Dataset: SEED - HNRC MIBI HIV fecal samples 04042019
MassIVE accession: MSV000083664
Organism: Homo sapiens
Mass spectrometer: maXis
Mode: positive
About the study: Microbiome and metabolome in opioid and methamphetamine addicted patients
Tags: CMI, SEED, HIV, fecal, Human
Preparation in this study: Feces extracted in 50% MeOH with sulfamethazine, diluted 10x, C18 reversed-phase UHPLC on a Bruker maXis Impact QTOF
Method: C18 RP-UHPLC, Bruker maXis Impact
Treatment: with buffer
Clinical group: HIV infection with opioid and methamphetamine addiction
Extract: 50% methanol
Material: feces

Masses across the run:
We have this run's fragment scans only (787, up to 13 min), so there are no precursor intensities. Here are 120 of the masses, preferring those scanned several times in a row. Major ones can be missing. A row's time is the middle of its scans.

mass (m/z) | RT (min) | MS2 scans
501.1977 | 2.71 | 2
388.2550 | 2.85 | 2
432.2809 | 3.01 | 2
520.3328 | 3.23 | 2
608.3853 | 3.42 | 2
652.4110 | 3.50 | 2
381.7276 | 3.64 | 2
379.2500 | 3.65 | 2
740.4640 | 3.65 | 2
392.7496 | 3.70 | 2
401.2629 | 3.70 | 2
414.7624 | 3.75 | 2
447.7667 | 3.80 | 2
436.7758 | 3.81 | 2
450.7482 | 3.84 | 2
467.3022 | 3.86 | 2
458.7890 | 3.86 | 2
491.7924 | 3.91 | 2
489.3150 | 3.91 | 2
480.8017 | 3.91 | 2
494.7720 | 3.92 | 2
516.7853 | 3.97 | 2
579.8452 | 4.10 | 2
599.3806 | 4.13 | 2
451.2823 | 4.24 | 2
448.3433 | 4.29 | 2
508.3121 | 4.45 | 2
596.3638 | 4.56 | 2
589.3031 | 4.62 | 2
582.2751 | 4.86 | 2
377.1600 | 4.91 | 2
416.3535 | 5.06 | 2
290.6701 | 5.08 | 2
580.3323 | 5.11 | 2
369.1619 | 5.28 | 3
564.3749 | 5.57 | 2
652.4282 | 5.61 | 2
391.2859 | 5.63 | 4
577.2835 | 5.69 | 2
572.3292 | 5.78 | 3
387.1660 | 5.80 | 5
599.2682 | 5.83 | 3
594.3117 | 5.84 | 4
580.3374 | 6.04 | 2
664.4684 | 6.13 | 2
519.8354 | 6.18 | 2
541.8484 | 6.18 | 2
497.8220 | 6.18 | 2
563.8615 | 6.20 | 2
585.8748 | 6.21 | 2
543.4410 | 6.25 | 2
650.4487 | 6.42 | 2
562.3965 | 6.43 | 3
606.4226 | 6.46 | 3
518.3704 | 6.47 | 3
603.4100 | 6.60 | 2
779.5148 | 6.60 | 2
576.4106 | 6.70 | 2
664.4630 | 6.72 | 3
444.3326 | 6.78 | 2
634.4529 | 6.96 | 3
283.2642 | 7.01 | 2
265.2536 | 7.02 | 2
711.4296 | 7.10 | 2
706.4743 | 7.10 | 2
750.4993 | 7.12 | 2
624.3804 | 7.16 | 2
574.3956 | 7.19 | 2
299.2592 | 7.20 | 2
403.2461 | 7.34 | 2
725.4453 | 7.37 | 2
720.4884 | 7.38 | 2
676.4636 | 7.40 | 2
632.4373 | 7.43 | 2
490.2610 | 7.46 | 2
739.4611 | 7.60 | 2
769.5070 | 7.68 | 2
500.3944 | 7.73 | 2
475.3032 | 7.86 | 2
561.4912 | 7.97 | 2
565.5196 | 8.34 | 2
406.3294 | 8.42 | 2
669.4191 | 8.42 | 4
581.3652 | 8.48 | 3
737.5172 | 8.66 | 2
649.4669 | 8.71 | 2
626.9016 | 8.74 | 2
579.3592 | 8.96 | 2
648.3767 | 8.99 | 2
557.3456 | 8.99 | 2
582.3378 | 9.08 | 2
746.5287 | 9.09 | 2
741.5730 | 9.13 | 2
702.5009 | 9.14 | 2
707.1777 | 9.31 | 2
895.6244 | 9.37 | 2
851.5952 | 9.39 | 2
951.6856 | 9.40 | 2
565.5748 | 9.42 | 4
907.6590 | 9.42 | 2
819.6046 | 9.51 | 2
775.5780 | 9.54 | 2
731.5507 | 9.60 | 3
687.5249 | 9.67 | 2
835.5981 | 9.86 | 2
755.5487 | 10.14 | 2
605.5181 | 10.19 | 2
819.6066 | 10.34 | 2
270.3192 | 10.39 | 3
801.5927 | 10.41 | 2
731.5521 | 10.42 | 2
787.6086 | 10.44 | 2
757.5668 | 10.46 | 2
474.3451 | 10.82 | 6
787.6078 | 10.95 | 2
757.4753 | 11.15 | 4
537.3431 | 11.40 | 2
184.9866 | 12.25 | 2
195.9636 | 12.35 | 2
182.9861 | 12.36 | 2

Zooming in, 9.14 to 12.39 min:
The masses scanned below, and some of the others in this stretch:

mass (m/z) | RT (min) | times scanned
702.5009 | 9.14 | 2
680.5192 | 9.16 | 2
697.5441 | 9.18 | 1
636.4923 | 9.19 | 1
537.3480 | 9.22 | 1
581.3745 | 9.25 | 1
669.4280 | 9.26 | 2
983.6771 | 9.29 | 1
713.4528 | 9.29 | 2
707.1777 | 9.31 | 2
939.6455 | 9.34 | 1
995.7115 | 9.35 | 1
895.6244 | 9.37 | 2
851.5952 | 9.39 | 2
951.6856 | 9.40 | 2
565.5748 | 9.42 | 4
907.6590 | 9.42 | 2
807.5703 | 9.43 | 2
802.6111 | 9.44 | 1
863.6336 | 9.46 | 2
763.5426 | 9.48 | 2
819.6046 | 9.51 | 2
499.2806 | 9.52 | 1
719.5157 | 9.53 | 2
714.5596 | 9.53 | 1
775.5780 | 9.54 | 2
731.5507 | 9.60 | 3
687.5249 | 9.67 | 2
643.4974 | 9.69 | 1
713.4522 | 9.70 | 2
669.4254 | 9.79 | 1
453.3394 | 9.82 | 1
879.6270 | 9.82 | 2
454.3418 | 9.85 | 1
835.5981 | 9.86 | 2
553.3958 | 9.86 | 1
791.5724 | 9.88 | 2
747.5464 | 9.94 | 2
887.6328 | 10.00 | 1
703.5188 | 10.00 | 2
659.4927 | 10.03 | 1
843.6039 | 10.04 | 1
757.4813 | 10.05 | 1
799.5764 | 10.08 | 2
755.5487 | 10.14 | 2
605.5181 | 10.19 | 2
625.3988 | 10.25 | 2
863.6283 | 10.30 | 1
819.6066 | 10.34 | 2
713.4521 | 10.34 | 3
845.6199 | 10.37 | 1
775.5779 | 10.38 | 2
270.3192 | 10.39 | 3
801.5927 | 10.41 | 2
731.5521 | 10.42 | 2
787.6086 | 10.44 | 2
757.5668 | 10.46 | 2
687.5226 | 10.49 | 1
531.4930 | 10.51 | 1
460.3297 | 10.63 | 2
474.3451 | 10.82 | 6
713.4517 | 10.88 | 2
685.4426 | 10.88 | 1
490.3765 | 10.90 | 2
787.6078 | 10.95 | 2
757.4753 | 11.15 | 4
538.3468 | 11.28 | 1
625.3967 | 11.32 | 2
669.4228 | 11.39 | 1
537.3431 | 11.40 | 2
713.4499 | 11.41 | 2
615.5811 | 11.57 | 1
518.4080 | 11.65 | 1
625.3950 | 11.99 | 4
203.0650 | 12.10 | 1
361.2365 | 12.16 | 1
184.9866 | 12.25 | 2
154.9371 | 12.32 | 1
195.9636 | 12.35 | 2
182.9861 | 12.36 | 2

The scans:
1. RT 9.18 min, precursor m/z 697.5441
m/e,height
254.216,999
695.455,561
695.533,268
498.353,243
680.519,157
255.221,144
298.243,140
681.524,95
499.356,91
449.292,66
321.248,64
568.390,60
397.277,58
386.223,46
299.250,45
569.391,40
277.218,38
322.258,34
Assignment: Ion formula probably C42H74NaO6+. Another ion of the same compound would help confirm this. Some main peaks are unassigned, so the spectrum may be mixed.

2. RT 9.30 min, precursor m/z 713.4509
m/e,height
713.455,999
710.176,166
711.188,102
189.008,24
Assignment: Ion formula probably C36H66NaO12+. Another ion of the same compound would help confirm this.

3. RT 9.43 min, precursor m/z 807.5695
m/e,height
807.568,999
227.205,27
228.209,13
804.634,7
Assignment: Ion formula probably C44H80NaO11+. Another ion of the same compound would help confirm this.

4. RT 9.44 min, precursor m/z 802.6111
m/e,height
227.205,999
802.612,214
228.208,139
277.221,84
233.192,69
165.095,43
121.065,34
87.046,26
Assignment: The ion is C44H84NO11+. Some main peaks are unassigned, so the spectrum may be mixed.

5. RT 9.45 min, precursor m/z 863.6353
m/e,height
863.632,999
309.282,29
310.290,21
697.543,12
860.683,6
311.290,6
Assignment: Ion formula probably C46H88NO13+. The selected precursor is its M+1 isotope peak.

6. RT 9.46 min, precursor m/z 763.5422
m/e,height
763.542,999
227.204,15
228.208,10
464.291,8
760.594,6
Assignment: Ion formula probably C42H76NaO10+. Another ion of the same compound would help confirm this.
Peak formulas, by exact mass: m/z 227.204 C14H27O2+; m/z 763.542 precursor

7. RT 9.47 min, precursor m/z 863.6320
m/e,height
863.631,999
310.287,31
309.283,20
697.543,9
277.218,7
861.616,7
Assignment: Ion formula probably C46H88NO13+. The selected precursor is its M+1 isotope peak.

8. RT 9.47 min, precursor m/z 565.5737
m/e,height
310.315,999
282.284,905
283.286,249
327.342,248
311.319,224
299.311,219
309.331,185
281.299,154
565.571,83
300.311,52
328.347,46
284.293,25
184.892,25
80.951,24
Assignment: Tentatively N-[2-(hexadecanoylamino)ethyl]octadecanamide, CCCCCCCCCCCCCCCCCC(=O)NCCNC(=O)CCCCCCCCCCCCCCC or a related isomer (C36H72N2O2, [M+H]+). A better scan would help confirm this.
Peak formulas, by exact mass: m/z 281.299 C18H37N2+; m/z 282.284 C18H36NO+; m/z 309.331 C20H41N2+; m/z 310.315 C20H40NO+; m/z 327.342 C20H43N2O+; m/z 565.571 precursor

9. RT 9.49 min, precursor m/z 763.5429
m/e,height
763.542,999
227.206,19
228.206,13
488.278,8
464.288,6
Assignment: Ion formula probably C42H76NaO10+. Another ion of the same compound would help confirm this.

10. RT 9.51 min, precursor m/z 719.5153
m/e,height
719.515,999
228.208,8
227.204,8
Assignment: Tentatively CCCCCCCCCCCC(=O)OCCOCCOCCOCCOCCOCCOCCOc1ccc(CCCCCCCC)cc1 or a related isomer (C40H72O9, [M+Na]+). Class: Benzene and substituted derivatives. Another ion of the same compound would help confirm this.
Peak formulas, by exact mass: m/z 227.204 C14H27O2+; m/z 719.515 precursor

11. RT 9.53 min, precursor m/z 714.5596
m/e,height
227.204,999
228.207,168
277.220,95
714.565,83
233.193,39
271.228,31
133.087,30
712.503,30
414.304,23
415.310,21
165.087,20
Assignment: Comes out with scan 10, and the two masses fit one molecule, C40H72O9, as [M+Na]+ there and [M+NH4]+ here. [M+NH4]+ of C40H72O9; probably CCCCCCCCCCCC(=O)OCCOCCOCCOCCOCCOCCOCCOc1ccc(CCCCCCCC)cc1 or a near isomer. Class: Benzene and substituted derivatives.
Peak formulas, by exact mass: m/z 227.204 C14H27O2+; m/z 277.220 C18H29O2+; m/z 714.565 precursor

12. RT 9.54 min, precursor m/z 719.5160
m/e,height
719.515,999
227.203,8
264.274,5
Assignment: Appears at about the same time as scan 11, and together they fit one molecule, C40H72O9, as [M+NH4]+ there and [M+Na]+ here. Tentatively CCCCCCCCCCCC(=O)OCCOCCOCCOCCOCCOCCOCCOc1ccc(CCCCCCCC)cc1 or a related isomer (C40H72O9, [M+Na]+). Class: Benzene and substituted derivatives. Another ion of the same compound would help confirm this.
Peak formulas, by exact mass: m/z 227.203 C14H27O2+; m/z 719.515 precursor

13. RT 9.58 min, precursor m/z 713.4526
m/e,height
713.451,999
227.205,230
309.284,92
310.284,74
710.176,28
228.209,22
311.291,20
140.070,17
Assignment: Ion formula probably C36H66NaO12+. Another ion of the same compound would help confirm this.

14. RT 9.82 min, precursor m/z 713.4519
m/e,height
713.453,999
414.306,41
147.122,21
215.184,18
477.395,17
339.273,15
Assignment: Ion formula probably C36H66NaO12+. Another ion of the same compound would help confirm this.

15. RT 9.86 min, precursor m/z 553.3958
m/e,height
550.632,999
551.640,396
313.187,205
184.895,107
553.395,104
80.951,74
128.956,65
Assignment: Ion formula probably C30H58NaO5S+. A better scan would help confirm this. Some main peaks are unassigned, so the spectrum may be mixed.

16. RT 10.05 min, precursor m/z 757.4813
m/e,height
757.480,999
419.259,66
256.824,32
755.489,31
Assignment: Ion formula probably C44H71KNaO6+. Another ion of the same compound would help confirm this.

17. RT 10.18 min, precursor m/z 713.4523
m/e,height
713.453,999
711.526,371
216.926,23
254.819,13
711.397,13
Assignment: Ion formula probably C36H66NaO12+. Another ion of the same compound would help confirm this.

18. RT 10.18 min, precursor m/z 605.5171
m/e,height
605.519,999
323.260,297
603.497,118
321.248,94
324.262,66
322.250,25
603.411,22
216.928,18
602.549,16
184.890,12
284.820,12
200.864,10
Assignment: Ion C36H70NaO5+, likely [M+Na]+ of C36H70O5; structure open. Class: Fatty Acyls. Another ion of the same compound would help confirm this.

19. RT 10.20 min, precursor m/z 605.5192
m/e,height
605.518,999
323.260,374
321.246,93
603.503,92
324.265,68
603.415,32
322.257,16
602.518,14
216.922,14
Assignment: Ion formula probably C36H70NaO5+. Another ion of the same compound would help confirm this.
Peak formulas, by exact mass: m/z 321.246 C20H33O3+; m/z 605.518 precursor

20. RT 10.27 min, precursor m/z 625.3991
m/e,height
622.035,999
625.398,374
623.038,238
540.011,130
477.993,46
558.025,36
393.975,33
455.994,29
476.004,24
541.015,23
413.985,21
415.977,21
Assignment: Ion formula probably C32H58NaO10+. Another ion of the same compound would help confirm this. Some main peaks are unassigned, so the spectrum may be mixed.

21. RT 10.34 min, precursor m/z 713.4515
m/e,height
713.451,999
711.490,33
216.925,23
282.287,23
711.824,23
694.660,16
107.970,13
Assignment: Ion formula probably C36H66NaO12+. Another ion of the same compound would help confirm this.

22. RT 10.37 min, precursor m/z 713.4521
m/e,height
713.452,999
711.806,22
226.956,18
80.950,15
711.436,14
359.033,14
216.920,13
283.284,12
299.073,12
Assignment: Ion formula probably C36H66NaO12+. Another ion of the same compound would help confirm this.

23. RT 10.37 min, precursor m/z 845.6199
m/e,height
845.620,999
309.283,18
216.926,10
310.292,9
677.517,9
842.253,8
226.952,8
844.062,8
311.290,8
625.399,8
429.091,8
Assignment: Ion formula probably C48H86NaO10+. Another ion of the same compound would help confirm this.

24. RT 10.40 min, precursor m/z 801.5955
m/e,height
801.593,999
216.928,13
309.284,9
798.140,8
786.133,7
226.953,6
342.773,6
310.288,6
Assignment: Ion formula probably C46H82NaO9+. Another ion of the same compound would help confirm this.

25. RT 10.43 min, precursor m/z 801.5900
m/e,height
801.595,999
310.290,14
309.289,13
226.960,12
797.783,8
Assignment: Ion formula probably C46H82NaO9+. Another ion of the same compound would help confirm this.

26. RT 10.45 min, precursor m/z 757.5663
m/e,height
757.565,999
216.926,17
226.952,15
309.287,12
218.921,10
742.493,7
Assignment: Ion formula probably C44H78NaO8+. Another ion of the same compound would help confirm this.

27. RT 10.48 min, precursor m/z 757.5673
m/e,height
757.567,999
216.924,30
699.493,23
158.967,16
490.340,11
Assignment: Ion formula probably C44H78NaO8+. Another ion of the same compound would help confirm this.

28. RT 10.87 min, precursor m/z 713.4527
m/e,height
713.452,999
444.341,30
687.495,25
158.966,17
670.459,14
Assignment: Ion formula probably C37H62N4NaO8+. A better scan would help confirm this.
Ranked candidates for C37H62N4O8 [M+Na]+: 0.27 Veraguamide G, C=CCCCC1OC(=O)C(C(C)C)N(C)C(=O)C2CCCN2C(=O)C(C(C)CC)OC(=O)C(C(C)C)N(C)C(=O)C(C(C)C)N=C(O)C1C; 0.73 other

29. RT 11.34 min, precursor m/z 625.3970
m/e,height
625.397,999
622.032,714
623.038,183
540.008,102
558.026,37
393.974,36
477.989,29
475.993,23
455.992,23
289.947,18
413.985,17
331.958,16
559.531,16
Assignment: Ion formula probably C32H58NaO10+. Another ion of the same compound would help confirm this.

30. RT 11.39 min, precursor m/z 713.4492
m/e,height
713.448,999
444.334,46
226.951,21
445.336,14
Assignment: Ion formula probably C36H66NaO12+. Another ion of the same compound would help confirm this.

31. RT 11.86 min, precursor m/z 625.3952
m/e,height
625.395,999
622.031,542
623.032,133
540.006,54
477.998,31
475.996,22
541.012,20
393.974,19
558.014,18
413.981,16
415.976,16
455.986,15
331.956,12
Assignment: Ion formula probably C32H58NaO10+. Another ion of the same compound would help confirm this.

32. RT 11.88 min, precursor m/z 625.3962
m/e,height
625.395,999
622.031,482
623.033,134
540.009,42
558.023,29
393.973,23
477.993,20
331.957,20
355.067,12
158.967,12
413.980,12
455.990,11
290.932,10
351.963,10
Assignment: Ion formula probably C32H58NaO10+. Another ion of the same compound would help confirm this.

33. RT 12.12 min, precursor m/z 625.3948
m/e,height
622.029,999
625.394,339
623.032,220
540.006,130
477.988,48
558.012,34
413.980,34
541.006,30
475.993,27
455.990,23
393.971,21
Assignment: Ion formula probably C32H58NaO10+. Another ion of the same compound would help confirm this. Some main peaks are unassigned, so the spectrum may be mixed.

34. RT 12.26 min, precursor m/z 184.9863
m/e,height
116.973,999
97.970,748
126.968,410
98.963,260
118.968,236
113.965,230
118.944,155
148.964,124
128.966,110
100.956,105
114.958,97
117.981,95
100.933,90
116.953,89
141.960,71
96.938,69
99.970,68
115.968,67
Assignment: Reads as inorganic or metal-containing ion.

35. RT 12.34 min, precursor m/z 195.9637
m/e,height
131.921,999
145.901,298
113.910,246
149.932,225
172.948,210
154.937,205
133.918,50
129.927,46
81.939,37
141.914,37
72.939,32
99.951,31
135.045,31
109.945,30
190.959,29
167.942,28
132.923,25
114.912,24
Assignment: Reads as inorganic or metal-containing ion.

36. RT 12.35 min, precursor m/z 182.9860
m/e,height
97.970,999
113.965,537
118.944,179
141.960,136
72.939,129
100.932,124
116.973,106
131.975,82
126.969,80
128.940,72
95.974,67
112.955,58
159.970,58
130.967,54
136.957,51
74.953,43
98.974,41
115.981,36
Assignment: Reads as inorganic or metal-containing ion.

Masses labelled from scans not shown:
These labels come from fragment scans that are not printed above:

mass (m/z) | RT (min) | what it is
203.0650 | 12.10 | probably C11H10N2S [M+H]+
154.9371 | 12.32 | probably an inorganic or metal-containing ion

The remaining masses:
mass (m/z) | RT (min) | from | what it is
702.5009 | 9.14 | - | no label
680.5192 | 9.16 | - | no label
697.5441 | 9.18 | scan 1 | tentatively C42H74NaO6+ (the spectrum may be mixed)
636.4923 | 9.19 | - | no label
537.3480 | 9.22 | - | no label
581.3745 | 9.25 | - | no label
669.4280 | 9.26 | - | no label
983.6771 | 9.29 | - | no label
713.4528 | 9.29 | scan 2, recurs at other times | tentatively C36H66NaO12+ (perhaps background, or a peak's tail)
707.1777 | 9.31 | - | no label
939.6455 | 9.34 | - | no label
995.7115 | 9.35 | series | probably an ethoxylated polymer, one of a series 44.026 Da apart in neutral mass
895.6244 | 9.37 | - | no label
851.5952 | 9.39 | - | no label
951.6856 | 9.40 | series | probably an ethoxylated polymer, one of a series 44.026 Da apart in neutral mass
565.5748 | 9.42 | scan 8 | tentatively N-[2-(hexadecanoylamino)ethyl]octadecanamide or an isomer, C36H72N2O2 [M+H]+, usually a lab contaminant
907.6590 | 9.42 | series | probably an ethoxylated polymer, one of a series 44.026 Da apart in neutral mass
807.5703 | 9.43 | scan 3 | tentatively C44H80NaO11+
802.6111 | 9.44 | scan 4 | probably C44H84NO11+ (the spectrum may be mixed)
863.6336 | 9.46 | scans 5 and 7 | perhaps an isotope peak of C46H88NO13+, in a PEG-type series, so probably a contaminant
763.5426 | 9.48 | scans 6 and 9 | tentatively C42H76NaO10+
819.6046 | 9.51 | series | probably an ethoxylated polymer, one of a series 44.026 Da apart in neutral mass
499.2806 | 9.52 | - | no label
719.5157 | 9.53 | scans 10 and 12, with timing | probably [M+Na]+ of the molecule that gives 714.5596 (C40H72O9), usually a lab contaminant
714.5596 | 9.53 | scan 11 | likely CCCCCCCCCCCC(=O)OCCOCCOCCOCCOCCOCCOCCOc1ccc(CCCCCCCC)cc1 or an isomer, C40H72O9 [M+NH4]+, usually a lab contaminant
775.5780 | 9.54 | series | probably an ethoxylated polymer, one of a series 44.026 Da apart in neutral mass
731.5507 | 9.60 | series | probably an ethoxylated polymer, one of a series 44.026 Da apart in neutral mass
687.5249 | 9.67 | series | probably an ethoxylated polymer, one of a series 44.026 Da apart in neutral mass
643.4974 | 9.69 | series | probably an ethoxylated polymer, one of a series 44.026 Da apart in neutral mass
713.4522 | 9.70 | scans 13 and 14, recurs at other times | tentatively C36H66NaO12+ (perhaps background, or a peak's tail)
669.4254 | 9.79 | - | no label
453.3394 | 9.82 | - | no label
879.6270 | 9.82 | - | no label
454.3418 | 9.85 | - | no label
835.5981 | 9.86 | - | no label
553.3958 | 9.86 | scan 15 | tentatively C30H58NaO5S+ (the spectrum may be mixed)
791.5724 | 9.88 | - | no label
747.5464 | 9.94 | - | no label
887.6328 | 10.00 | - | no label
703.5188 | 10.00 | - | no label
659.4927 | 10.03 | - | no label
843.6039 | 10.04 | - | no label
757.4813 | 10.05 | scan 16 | tentatively C44H71KNaO6+
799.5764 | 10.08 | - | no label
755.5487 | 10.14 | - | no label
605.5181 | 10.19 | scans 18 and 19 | probably C36H70O5 [M+Na]+
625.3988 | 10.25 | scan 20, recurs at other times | tentatively C32H58NaO10+ (the spectrum may be mixed) (perhaps background, or a peak's tail)
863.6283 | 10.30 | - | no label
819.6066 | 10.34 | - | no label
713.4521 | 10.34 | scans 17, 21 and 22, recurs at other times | tentatively C36H66NaO12+ (perhaps background, or a peak's tail)
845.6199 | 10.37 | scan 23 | tentatively C48H86NaO10+
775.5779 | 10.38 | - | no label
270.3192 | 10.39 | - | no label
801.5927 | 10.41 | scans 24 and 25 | tentatively C46H82NaO9+
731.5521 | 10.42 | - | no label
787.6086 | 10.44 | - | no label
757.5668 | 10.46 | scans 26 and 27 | tentatively C44H78NaO8+
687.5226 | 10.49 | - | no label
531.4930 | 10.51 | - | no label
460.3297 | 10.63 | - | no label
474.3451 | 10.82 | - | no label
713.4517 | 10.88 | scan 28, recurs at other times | tentatively C37H62N4NaO8+ (perhaps background, or a peak's tail)
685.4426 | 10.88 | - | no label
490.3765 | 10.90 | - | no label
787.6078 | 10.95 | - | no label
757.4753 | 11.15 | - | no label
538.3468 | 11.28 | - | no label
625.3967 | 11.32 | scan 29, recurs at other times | tentatively C32H58NaO10+ (perhaps background, or a peak's tail)
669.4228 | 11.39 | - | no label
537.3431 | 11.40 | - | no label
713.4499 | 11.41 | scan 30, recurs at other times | tentatively C36H66NaO12+ (perhaps background, or a peak's tail)
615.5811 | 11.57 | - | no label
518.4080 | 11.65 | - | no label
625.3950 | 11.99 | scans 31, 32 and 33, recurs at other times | tentatively C32H58NaO10+ (perhaps background, or a peak's tail)
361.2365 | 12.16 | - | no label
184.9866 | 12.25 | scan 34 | probably an inorganic or metal-containing ion
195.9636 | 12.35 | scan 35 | probably an inorganic or metal-containing ion
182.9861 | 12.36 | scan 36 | probably an inorganic or metal-containing ion

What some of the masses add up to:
- At 9.53 min, 2 masses probably come from one molecule, likely CCCCCCCCCCCC(=O)OCCOCCOCCOCCOCCOCCOCCOc1ccc(CCCCCCCC)cc1 or an isomer (C40H72O9), usually a lab contaminant: 714.5596 [M+NH4]+ and 719.5157 [M+Na]+.